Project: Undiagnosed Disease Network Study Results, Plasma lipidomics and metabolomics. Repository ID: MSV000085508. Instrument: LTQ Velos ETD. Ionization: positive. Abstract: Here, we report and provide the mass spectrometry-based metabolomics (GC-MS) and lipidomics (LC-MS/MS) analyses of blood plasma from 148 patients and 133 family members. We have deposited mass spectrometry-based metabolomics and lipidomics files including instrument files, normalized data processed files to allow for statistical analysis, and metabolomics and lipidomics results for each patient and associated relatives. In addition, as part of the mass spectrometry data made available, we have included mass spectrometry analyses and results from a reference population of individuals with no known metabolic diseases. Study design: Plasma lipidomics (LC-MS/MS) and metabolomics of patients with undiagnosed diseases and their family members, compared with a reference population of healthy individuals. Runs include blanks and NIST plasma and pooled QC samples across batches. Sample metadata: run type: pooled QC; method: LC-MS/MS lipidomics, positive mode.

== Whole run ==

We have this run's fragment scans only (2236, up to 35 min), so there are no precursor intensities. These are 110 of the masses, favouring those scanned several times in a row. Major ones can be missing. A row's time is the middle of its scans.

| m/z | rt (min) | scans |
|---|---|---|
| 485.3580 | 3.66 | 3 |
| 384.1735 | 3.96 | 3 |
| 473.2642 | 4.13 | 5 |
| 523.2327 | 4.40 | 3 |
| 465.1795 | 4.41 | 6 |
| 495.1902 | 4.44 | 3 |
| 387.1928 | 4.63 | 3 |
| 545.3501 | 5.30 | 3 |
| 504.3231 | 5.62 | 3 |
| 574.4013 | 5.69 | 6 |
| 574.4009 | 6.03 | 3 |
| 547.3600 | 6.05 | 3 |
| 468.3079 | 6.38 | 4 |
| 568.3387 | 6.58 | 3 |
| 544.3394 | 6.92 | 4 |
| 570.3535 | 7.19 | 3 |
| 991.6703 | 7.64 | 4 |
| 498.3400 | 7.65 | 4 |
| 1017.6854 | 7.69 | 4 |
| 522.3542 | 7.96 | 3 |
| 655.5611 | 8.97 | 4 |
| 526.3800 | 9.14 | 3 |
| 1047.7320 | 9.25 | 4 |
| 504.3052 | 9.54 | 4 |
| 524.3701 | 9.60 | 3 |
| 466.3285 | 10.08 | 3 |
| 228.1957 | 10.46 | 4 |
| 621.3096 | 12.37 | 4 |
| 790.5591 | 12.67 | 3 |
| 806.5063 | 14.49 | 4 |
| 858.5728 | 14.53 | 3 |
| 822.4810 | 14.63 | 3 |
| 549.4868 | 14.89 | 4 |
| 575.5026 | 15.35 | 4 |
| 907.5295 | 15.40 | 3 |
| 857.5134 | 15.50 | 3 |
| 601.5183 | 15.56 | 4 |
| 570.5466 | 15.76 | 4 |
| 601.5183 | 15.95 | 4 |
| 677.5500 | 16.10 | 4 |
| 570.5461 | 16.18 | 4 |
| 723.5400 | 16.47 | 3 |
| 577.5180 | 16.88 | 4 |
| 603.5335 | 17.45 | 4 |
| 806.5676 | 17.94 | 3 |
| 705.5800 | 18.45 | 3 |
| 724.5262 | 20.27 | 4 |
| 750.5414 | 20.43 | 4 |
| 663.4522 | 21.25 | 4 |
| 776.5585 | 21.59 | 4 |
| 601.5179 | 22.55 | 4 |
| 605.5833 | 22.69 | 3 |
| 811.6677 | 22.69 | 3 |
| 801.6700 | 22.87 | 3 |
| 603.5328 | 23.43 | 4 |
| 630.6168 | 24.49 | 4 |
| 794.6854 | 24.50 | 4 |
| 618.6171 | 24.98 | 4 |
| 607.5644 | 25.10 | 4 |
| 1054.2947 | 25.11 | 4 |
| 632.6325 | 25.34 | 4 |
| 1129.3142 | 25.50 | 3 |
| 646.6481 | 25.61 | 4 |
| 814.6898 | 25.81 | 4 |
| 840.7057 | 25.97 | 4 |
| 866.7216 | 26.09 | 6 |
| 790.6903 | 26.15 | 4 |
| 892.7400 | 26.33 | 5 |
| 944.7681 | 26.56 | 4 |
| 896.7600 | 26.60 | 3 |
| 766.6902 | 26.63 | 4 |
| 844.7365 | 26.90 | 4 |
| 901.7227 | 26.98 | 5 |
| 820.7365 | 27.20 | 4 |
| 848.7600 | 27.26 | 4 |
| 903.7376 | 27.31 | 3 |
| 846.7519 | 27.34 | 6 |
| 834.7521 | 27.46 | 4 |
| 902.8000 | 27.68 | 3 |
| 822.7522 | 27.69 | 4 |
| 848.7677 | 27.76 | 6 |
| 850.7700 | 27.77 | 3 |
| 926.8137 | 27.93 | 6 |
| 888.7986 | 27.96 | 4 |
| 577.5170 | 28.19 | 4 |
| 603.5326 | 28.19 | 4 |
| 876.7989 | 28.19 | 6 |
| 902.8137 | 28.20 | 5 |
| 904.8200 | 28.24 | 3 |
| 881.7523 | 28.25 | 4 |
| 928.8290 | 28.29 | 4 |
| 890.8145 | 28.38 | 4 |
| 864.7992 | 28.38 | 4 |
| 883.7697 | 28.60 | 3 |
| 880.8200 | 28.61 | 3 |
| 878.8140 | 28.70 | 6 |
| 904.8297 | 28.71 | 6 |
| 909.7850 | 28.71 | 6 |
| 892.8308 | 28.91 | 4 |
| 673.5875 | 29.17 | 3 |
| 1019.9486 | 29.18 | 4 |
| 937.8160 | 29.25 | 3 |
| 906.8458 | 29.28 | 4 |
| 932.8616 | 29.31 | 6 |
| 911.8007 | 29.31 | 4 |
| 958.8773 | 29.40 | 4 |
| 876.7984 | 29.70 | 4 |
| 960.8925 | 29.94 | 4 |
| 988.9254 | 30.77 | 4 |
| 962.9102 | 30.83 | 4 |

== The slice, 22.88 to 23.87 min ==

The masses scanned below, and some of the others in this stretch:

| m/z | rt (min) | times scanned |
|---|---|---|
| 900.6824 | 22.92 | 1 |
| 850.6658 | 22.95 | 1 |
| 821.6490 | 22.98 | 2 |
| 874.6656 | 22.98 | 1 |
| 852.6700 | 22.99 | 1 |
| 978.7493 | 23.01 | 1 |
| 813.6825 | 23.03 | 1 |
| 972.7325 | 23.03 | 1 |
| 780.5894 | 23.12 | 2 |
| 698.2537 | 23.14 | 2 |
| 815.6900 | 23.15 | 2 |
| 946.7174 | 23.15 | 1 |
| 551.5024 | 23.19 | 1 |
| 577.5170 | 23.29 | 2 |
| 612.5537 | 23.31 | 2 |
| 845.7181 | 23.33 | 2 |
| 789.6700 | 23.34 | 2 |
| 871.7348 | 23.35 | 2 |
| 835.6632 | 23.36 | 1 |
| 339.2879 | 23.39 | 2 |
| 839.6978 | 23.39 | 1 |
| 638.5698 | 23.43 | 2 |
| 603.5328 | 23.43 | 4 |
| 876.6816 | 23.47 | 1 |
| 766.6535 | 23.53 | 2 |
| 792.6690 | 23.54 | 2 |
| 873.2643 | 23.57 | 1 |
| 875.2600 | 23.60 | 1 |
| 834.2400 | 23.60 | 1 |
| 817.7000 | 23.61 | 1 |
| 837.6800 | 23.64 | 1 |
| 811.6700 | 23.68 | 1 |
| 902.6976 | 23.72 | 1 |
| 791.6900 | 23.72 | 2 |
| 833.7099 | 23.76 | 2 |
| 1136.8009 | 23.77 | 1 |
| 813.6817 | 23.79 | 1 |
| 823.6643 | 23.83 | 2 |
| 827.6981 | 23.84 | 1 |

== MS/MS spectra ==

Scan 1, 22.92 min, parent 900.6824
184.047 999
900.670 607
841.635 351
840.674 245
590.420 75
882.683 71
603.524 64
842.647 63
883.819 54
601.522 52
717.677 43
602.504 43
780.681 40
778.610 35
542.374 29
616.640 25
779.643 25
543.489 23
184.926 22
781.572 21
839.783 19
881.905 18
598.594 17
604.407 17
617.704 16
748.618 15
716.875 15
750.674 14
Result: Ion formula probably C54H95NO7P+. A better scan would help confirm this.

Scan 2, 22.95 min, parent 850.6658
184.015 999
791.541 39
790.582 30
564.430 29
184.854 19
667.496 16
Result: Ion formula probably C50H93NO7P+. A better scan would help confirm this. (p = 0.70).
Peak formulas, by exact mass:
184.015 = C7H7NO3P+

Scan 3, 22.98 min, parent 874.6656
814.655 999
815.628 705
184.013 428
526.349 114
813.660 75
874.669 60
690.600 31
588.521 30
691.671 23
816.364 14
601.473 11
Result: Ion formula probably C52H93NO7P+. (p = 0.88). Likely class: Glycerophospholipids. A better scan would help confirm this.
Peak formulas, by exact mass:
874.669 = precursor
815.628 = C50H88O6P+ loss of C2H5NO

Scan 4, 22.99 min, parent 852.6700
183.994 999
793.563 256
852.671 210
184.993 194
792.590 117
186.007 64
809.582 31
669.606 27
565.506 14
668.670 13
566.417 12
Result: Tentatively the lipid PC O-42:5 (C50H92NO7P, [M+H]+). The selected precursor is its M+2 isotope peak. (p = 0.55)

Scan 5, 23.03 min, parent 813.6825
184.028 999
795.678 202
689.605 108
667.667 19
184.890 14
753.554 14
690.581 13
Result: Ion formula probably C47H94N2O6P+. A better scan would help confirm this. (p = 0.69).
Peak formulas, by exact mass:
184.028 = C8H9O3P+•

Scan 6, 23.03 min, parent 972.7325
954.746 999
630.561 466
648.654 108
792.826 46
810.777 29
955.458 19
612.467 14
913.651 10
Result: Ion formula C54H102NO13+; adduct and structure open. A better scan would help confirm this. Much of the strong signal is not assigned to this ion.

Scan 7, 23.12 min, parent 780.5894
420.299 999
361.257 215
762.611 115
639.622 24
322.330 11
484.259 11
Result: Ion formula probably C45H83NO7P+. A better scan would help confirm this. (p = 0.71)

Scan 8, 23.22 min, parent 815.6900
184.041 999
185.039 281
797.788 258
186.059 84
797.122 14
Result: Ion formula probably C47H94N2O6P+. The selected precursor is its M+2 isotope peak.

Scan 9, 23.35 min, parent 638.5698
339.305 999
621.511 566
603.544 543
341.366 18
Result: Likely formula C39H72O5 ([M+NH4]+, ion C39H76NO5+). Much of the strong signal is not assigned to this ion.

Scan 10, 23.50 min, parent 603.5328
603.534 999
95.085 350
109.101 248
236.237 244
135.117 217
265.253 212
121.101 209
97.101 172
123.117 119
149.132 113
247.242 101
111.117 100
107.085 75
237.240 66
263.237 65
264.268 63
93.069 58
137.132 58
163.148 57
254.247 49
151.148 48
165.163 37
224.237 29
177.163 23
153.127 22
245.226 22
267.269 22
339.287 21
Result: Likely formula C39H72O5 ([M+H-H2O]+, ion C39H71O4+). (p = 0.87). Likely class: Glycerolipids.
Peak formulas, by exact mass:
603.534 = precursor
267.269 = C18H35O+
265.253 = C18H33O+
263.237 = C18H31O+
247.242 = C18H31+
245.226 = C18H29+
177.163 = C13H21+
165.163 = C12H21+
163.148 = C12H19+
153.127 = C10H17O+
151.148 = C11H19+
149.132 = C11H17+
137.132 = C10H17+
135.117 = C10H15+
123.117 = C9H15+
121.101 = C9H13+
111.117 = C8H15+
109.101 = C8H13+
107.085 = C8H11+
97.101 = C7H13+
95.085 = C7H11+
93.069 = C7H9+

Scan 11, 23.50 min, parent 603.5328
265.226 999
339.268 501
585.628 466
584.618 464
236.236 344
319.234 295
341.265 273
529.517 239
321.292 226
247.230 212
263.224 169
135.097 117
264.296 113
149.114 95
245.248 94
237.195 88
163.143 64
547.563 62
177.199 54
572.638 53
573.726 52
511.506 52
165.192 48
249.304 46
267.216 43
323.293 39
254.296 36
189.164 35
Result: Ion formula probably C39H71O4+. Much of the strong signal is not assigned to this ion.

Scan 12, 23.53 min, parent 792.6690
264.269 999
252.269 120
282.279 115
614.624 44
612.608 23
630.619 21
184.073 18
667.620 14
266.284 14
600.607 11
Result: Probably HexCer 42:2;O2, C48H91NO8, as [M+H-H2O]+. (p = 0.82).
Peak formulas, by exact mass:
614.624 = C42H80NO+ loss of C6H10O6
282.279 = C18H36NO+
264.269 = C18H34N+
252.269 = C17H34N+

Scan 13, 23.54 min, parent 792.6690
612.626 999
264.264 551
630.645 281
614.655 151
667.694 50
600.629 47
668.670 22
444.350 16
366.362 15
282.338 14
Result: Probably HexCer 42:2;O2, C48H91NO8, as [M+H-H2O]+. (p = 0.77).
Peak formulas, by exact mass:
612.626 = C39H82NO3+ loss of C9H8O4

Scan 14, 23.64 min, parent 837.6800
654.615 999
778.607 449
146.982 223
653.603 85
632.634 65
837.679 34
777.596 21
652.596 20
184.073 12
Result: Probably SM 42:1;O2, C47H95N2O6P, as [M+Na]+. (p = 0.87).
Peak formulas, by exact mass:
837.679 = precursor
778.607 = C44H86NNaO6P+ loss of C3H9N
654.615 = C42H81NNaO2+ loss of C5H14NO4P
632.634 = C42H82NO2+
146.982 = C2H5NaO4P+

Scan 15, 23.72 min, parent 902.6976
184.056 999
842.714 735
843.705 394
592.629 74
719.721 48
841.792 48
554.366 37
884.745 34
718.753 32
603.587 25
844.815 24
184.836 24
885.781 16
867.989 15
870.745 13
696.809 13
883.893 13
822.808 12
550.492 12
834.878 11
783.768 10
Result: Ion formula probably C54H97NO7P+. A better scan would help confirm this.

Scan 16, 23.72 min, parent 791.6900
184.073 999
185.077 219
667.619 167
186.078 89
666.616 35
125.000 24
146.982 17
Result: Tentatively the lipid PE-Cer 43:0;O2 (C45H93N2O6P, [M+H]+). The selected precursor is its M+2 isotope peak. (p = 0.55)

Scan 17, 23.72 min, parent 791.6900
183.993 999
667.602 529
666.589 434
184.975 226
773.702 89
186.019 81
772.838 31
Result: Ion formula probably C45H94N2O6P+. The selected precursor is its M+2 isotope peak.

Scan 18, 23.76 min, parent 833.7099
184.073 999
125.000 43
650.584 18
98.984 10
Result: Tentatively the lipid PC O-39:1 (C47H94NO7P, [M+NH4]+). A better scan would help confirm this. (p = 0.68).
Peak formulas, by exact mass:
184.073 = C5H15NO4P+
125.000 = C2H6O4P+

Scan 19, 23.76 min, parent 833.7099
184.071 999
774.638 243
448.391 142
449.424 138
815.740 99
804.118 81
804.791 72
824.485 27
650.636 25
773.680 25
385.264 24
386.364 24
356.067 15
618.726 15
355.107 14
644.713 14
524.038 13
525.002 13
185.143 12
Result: Ion formula probably C47H98N2O7P+.

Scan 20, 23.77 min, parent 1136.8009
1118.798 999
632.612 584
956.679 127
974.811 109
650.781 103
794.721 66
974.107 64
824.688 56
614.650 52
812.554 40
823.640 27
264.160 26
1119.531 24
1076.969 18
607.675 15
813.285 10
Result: Ion formula probably C60H114NO18+. A better scan would help confirm this.

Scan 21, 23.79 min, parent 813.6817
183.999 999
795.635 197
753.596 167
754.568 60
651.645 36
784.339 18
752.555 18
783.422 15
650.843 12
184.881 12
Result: Ion formula probably C47H94N2O6P+. A better scan would help confirm this.

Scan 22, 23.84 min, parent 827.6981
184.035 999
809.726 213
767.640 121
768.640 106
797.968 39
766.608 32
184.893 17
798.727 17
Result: Ion formula probably C48H96N2O6P+.

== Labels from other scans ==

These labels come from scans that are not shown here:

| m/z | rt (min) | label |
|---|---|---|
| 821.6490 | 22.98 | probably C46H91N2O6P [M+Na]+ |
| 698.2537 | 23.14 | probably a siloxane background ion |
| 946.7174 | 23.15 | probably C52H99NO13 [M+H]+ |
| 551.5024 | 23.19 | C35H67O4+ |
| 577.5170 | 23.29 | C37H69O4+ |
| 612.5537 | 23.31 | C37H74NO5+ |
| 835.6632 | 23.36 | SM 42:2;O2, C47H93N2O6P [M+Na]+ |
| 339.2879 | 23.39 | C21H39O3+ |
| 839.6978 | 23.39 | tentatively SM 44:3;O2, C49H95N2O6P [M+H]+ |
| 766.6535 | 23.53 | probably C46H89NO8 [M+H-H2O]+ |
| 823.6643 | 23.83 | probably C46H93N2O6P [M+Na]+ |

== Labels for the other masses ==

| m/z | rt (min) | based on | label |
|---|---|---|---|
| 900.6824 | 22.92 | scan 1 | tentatively C54H95NO7P+ |
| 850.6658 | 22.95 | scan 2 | tentatively C50H93NO7P+ |
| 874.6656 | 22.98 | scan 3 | tentatively C52H93NO7P+ |
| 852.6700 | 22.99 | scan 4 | perhaps an isotope peak of C50H93NO7P+ |
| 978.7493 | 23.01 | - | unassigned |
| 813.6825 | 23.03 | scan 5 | tentatively C47H94N2O6P+ |
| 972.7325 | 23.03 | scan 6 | probably C54H102NO13+ (the spectrum may be mixed) |
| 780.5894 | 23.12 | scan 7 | tentatively C45H83NO7P+ |
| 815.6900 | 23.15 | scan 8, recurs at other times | perhaps an isotope peak of C47H94N2O6P+ (perhaps background, or a peak's tail) |
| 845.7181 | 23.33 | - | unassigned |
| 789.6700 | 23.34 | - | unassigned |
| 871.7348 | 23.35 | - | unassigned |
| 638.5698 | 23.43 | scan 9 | probably C39H72O5 [M+NH4]+ (the spectrum may be mixed) |
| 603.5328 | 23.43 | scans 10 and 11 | probably C39H72O5 [M+H-H2O]+ |
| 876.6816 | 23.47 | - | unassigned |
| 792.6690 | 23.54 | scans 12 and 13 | likely HexCer 42:2;O2, C48H91NO8 [M+H-H2O]+ |
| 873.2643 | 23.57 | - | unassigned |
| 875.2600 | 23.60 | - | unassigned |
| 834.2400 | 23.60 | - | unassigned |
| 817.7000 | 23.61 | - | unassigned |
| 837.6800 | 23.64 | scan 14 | likely SM 42:1;O2, C47H95N2O6P [M+Na]+ |
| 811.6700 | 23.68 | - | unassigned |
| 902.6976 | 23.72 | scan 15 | tentatively C54H97NO7P+ |
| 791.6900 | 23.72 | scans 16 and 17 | perhaps an isotope peak of C45H94N2O6P+ |
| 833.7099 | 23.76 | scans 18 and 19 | tentatively PC O-39:1, C47H94NO7P [M+NH4]+ |
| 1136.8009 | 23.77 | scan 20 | tentatively C60H114NO18+ |
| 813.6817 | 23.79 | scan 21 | tentatively C47H94N2O6P+ |
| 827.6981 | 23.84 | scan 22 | tentatively C48H96N2O6P+ |